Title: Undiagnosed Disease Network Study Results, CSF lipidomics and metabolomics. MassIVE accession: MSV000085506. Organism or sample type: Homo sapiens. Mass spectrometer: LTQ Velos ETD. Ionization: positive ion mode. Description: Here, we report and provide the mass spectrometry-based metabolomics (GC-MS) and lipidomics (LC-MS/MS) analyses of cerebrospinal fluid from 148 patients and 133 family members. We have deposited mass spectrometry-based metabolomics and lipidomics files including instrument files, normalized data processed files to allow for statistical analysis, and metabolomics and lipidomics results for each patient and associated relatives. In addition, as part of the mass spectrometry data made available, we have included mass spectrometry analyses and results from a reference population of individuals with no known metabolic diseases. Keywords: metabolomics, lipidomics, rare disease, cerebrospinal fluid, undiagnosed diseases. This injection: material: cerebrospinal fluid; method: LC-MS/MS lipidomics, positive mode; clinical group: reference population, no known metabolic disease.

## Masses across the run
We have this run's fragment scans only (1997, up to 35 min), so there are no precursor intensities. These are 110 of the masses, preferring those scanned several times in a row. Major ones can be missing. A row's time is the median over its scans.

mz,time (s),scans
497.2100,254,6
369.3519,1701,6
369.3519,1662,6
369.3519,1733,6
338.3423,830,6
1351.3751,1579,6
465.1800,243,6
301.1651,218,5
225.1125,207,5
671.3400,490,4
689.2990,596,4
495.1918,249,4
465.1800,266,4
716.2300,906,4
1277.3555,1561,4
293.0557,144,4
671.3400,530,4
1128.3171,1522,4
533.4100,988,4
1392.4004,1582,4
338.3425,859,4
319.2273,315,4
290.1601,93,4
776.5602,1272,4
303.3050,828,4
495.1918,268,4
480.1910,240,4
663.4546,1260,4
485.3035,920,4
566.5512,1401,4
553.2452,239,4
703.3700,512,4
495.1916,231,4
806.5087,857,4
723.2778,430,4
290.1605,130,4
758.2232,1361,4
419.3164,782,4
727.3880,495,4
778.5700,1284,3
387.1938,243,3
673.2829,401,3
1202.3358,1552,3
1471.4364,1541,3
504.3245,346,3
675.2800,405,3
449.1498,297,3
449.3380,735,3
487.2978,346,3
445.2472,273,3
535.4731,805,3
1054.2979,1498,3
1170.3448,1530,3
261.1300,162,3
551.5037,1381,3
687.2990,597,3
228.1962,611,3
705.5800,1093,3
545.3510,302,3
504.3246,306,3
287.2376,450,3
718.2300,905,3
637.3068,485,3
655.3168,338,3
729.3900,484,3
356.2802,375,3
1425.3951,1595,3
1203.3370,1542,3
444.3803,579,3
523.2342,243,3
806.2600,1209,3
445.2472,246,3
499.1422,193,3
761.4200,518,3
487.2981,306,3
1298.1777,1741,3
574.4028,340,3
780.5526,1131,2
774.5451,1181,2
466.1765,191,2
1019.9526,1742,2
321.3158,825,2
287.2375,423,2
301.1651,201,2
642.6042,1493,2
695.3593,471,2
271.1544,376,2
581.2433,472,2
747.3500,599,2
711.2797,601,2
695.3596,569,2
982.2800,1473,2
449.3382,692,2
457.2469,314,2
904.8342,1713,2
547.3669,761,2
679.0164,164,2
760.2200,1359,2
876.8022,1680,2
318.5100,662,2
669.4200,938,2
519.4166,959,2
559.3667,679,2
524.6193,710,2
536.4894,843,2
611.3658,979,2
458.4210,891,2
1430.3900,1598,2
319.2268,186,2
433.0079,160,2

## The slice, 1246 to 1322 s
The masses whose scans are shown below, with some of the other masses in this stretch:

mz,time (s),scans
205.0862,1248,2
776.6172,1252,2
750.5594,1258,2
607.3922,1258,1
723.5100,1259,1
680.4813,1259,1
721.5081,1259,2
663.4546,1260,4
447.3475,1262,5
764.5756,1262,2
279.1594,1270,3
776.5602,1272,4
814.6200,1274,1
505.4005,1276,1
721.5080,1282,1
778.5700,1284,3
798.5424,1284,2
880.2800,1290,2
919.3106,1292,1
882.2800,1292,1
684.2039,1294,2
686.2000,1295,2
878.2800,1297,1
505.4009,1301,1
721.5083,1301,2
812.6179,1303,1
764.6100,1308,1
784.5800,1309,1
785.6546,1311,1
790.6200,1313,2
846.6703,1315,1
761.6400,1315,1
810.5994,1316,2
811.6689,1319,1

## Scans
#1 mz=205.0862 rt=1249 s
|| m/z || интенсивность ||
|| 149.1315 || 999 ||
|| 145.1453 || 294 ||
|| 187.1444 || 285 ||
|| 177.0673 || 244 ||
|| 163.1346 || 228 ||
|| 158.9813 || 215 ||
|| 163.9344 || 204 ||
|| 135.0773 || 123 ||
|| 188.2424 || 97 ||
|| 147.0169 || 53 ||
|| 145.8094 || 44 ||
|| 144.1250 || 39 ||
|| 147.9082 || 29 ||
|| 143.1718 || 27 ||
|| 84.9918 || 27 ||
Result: The ion is C12H13O3+. A better scan would help confirm this. Much of the strong signal is not assigned to this ion.

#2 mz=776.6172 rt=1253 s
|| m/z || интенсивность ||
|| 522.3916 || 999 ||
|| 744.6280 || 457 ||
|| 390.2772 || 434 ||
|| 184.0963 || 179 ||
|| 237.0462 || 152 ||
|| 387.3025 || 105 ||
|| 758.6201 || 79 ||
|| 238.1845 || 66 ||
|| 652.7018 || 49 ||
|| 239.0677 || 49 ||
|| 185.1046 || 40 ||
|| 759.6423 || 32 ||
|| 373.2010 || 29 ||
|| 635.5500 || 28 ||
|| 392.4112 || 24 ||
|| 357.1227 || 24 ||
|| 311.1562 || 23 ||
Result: C43H87NO8P+; most likely C43H86NO8P as [M+H]+. No structure assigned. Likely class: Glycerophospholipids. A better scan would help confirm this.
Fragment ions:
184.0963 C9H14NO3+
239.0677 C8H16O6P+
387.3025 C22H44O3P+
390.2772 C20H41NO4P+
522.3916 C27H57NO6P+

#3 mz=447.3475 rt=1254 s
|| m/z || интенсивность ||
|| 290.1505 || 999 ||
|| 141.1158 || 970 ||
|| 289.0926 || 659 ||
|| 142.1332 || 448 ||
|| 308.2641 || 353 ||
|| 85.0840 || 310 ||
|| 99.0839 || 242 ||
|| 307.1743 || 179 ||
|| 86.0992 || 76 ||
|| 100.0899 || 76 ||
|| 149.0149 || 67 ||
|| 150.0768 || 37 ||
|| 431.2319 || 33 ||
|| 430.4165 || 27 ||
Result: Tentative composition C28H47O4+. Much of the strong signal is not assigned to this ion.

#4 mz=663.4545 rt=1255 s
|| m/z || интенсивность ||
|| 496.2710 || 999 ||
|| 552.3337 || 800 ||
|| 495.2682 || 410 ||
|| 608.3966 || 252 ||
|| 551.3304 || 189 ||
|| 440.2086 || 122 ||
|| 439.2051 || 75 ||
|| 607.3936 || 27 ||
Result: [M+H]+ of C42H63O4P, probably Tris(2,4-di-tert-butylphenyl)phosphate, CC(C)(C)c1ccc(OP(=O)(Oc2ccc(C(C)(C)C)cc2C(C)(C)C)Oc2ccc(C(C)(C)C)cc2C(C)(C)C)c(C(C)(C)C)c1.

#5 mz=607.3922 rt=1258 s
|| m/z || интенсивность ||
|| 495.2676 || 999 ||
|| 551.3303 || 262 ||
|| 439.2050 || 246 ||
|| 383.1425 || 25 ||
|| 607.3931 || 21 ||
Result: C38H56O4P+; most likely C38H55O4P as [M+H]+. No structure assigned.
Possible structures for C38H55O4P [M+H]+ (probability):
0.16 CC(C)(C)c1ccc(OP(=O)(Oc2ccc(C(C)(C)C)cc2C(C)(C)C)Oc2ccc(C(C)(C)C)cc2C(C)(C)C)cc1 (in silico)
0.04 (2-tert-butylphenyl) bis(2,4-ditert-butylphenyl) phosphate, CC(C)(C)c1ccc(OP(=O)(Oc2ccccc2C(C)(C)C)Oc2ccc(C(C)(C)C)cc2C(C)(C)C)c(C(C)(C)C)c1
0.80 none of these
Fragment ions:
439.2050 C26H32O4P+
495.2676 C30H40O4P+
551.3303 C34H48O4P+ loss of C4H8
607.3931 precursor

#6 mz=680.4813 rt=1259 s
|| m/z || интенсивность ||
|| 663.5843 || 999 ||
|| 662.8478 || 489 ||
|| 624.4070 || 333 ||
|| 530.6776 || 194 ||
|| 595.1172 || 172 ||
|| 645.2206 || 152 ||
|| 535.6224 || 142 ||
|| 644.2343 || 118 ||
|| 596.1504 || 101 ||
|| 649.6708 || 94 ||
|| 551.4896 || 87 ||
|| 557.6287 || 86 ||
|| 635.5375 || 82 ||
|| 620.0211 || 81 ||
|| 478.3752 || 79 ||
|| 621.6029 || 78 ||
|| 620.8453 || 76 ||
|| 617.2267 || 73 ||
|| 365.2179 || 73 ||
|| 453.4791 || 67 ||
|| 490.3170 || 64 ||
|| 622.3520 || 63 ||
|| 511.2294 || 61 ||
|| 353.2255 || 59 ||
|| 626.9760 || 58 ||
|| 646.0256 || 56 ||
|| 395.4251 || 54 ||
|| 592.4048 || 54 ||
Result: Tentative composition C42H67NO4P+. Another ion of the same compound would help confirm this.

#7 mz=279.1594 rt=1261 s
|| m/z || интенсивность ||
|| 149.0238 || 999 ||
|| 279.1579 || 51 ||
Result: C16H23O4+; most likely C16H22O4 as [M+H]+. No structure assigned.
Possible structures for C16H22O4 [M+H]+ (probability):
0.30 Dibutyl phthalate, CCCCOC(=O)c1ccccc1C(=O)OCCCC
0.06 Diisobutyl phthalate, CC(C)COC(=O)c1ccccc1C(=O)OCC(C)C
0.05 Octyl hydrogen phthalate, CCCCCCCCOC(=O)c1ccccc1C(=O)O
0.59 none of these
Fragment ions:
149.0238 C8H5O3+
279.1579 precursor

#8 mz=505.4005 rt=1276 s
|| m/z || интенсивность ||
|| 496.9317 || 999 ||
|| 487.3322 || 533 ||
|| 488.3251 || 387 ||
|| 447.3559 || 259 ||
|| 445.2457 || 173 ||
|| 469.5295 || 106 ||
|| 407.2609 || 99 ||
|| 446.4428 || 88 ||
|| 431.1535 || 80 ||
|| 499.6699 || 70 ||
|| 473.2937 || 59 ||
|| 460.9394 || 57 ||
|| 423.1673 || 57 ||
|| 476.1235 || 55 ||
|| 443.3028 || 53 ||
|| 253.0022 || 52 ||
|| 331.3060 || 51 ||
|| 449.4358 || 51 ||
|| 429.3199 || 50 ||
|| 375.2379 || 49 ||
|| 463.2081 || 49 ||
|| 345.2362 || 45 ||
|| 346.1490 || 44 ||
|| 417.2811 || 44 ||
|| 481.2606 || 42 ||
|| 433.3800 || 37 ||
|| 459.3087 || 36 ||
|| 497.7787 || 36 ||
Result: Tentative composition C30H53N2O4+. A better scan would help confirm this.

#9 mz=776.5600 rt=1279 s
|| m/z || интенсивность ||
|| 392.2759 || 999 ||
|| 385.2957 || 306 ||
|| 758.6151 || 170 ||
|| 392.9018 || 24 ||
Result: Tentative composition C45H79NO7P+. A better scan would help confirm this.

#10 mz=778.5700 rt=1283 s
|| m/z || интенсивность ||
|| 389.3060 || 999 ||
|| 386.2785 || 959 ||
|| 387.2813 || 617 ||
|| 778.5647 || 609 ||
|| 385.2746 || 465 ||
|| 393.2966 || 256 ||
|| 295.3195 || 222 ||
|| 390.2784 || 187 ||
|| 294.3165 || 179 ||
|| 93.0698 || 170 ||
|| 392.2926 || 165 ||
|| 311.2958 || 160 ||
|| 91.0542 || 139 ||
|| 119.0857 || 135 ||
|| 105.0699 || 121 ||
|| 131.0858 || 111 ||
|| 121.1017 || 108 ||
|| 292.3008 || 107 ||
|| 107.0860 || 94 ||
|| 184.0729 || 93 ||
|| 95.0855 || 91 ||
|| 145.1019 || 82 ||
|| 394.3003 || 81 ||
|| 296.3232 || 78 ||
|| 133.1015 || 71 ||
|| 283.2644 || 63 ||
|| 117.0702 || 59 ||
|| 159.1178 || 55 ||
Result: By mass alone: 159.1178 C12H15+, 145.1019 C11H13+, 133.1015 C10H13+, 131.0858 C10H11+, 121.1017 C9H13+, 119.0857 C9H11+, 117.0702 C9H9+, 107.0860 C8H11+, 105.0699 C8H9+, 95.0855 C7H11+, 93.0698 C7H9+, 91.0542 C7H7+. No confident formula. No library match.

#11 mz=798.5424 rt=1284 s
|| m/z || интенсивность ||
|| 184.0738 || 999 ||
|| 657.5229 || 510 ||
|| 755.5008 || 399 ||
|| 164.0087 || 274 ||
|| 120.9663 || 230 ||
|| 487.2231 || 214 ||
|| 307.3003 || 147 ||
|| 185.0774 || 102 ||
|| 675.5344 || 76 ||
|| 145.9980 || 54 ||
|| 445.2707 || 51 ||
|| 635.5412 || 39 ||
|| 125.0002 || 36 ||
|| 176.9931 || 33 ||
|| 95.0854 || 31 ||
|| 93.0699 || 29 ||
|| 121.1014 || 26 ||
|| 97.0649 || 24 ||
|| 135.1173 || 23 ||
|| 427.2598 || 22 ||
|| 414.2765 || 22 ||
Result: The ion is C45H78NNaO7P+.
Fragment ions:
145.9980 C2H6NNaO3P+
164.0087 C2H8NNaO4P+
307.3003 C21H39O+
445.2707 C21H43NaO6P+
487.2231 C25H37NaO6P+
657.5229 C43H70NaO3+
755.5008 C43H73NaO7P+ loss of C2H5N

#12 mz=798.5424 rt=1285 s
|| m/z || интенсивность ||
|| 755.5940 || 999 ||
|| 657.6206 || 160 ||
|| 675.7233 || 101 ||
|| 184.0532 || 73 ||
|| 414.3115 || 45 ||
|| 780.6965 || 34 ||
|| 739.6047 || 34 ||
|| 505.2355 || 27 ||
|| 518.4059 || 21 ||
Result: The ion is C45H78NNaO7P+. A better scan would help confirm this. Much of the strong signal is not assigned to this ion.

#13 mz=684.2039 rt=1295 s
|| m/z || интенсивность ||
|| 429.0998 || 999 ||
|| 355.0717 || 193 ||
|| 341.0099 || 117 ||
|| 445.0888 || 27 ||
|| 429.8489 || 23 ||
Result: Likely siloxane background ion. A better scan would help confirm this.

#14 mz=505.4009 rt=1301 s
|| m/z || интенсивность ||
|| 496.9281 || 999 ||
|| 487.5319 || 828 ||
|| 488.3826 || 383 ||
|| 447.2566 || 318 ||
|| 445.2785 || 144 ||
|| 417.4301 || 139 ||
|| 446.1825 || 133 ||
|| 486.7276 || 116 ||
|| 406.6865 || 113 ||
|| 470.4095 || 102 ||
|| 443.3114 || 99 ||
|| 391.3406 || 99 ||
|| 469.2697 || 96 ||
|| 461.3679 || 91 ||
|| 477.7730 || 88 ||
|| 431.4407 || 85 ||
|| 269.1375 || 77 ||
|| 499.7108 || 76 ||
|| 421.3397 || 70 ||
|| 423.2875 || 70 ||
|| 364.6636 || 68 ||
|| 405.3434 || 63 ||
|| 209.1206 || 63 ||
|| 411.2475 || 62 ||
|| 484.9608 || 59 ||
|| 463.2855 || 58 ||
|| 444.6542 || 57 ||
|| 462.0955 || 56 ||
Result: Tentative composition C30H53N2O4+. A better scan would help confirm this.

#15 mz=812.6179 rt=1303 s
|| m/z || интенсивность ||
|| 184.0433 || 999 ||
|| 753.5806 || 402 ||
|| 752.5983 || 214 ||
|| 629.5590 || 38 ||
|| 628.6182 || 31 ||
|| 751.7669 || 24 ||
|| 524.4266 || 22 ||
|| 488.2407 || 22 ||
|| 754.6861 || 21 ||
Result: Tentatively the lipid PC 38:3 (C46H86NO8P, [M+H]+). A better scan would help confirm this.
Fragment ions:
752.5983 C44H83NO6P+ loss of C2H4O2
753.5806 C44H82O7P+ loss of C2H5NO

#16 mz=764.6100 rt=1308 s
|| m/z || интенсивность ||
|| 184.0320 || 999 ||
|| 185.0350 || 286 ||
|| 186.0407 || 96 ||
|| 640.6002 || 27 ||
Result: Tentatively the lipid PC 34:0 (C42H84NO8P, [M+H]+). What was isolated is the M+2 isotope of that ion.

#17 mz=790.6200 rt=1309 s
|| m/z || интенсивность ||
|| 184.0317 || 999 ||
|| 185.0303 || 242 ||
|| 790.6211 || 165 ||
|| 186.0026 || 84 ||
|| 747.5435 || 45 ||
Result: Tentative composition C47H84NO8+.
Fragment ions:
185.0303 C4H9O8+
790.6211 precursor

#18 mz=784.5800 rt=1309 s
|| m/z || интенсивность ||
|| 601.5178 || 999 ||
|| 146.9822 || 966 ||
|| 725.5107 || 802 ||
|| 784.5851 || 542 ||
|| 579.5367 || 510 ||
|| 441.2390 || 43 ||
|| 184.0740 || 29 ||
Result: Tentative composition C42H84NNaO8P+.
Fragment ions:
146.9822 C2H5NaO4P+
441.2390 C21H39NaO6P+
579.5367 C37H71O4+
601.5178 C37H70NaO4+
725.5107 C39H75NaO8P+ loss of C3H9N
784.5851 precursor

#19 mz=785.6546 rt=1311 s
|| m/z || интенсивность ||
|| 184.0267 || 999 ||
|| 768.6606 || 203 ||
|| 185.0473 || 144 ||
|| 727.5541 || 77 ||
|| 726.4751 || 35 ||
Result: Tentative composition C45H90N2O6P+.

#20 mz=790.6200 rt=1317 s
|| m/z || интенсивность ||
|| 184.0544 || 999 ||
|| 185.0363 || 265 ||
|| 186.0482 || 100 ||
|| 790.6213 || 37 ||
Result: Tentative composition C47H84NO8+. A better scan would help confirm this. Much of the strong signal is not assigned to this ion.

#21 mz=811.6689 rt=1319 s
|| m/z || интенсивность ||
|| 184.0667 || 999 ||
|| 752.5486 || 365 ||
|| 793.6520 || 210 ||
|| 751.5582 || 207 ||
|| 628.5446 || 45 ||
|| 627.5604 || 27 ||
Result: Tentative composition C47H92N2O6P+. A better scan would help confirm this. Much of the strong signal is not assigned to this ion.

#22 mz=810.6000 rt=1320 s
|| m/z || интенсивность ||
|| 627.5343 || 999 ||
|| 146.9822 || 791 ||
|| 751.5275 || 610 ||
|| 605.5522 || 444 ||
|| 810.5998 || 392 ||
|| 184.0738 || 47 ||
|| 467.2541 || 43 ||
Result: Tentative composition C44H86NNaO8P+. A better scan would help confirm this.
Fragment ions:
146.9822 C2H5NaO4P+
467.2541 C23H41NaO6P+
605.5522 C39H73O4+
751.5275 C41H77NaO8P+ loss of C3H9N
810.5998 precursor

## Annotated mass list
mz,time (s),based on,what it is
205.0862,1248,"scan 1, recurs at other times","probably C12H13O3+ (the spectrum may be mixed) (perhaps background, or a peak's tail)"
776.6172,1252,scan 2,probably C43H86NO8P [M+H]+
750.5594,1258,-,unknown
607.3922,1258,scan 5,probably C38H55O4P [M+H]+
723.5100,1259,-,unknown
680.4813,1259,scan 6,tentatively C42H67NO4P+
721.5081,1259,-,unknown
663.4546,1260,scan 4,"likely Tris(2,4-di-tert-butylphenyl)phosphate, C42H63O4P [M+H]+, usually a lab contaminant"
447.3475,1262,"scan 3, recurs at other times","tentatively C28H47O4+ (the spectrum may be mixed) (perhaps background, or a peak's tail)"
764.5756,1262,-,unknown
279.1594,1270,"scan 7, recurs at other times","probably C16H22O4 [M+H]+ (perhaps background, or a peak's tail)"
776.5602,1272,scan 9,tentatively C45H79NO7P+
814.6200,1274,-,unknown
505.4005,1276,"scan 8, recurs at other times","tentatively C30H53N2O4+ (perhaps background, or a peak's tail)"
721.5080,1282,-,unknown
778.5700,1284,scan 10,unknown
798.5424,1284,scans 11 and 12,C45H78NNaO7P+
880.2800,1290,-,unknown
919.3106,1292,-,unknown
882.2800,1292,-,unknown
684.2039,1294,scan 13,probably a siloxane background ion
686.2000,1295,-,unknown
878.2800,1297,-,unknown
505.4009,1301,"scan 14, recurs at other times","tentatively C30H53N2O4+ (perhaps background, or a peak's tail)"
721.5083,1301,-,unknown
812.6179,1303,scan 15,"tentatively PC 38:3, C46H86NO8P [M+H]+"
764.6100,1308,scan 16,perhaps an isotope peak of C42H85NO8P+
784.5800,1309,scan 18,tentatively C42H84NNaO8P+
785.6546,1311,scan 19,tentatively C45H90N2O6P+
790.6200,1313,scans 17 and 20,tentatively C47H84NO8+
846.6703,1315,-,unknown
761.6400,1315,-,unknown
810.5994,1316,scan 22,tentatively C44H86NNaO8P+
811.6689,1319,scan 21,tentatively C47H92N2O6P+ (the spectrum may be mixed)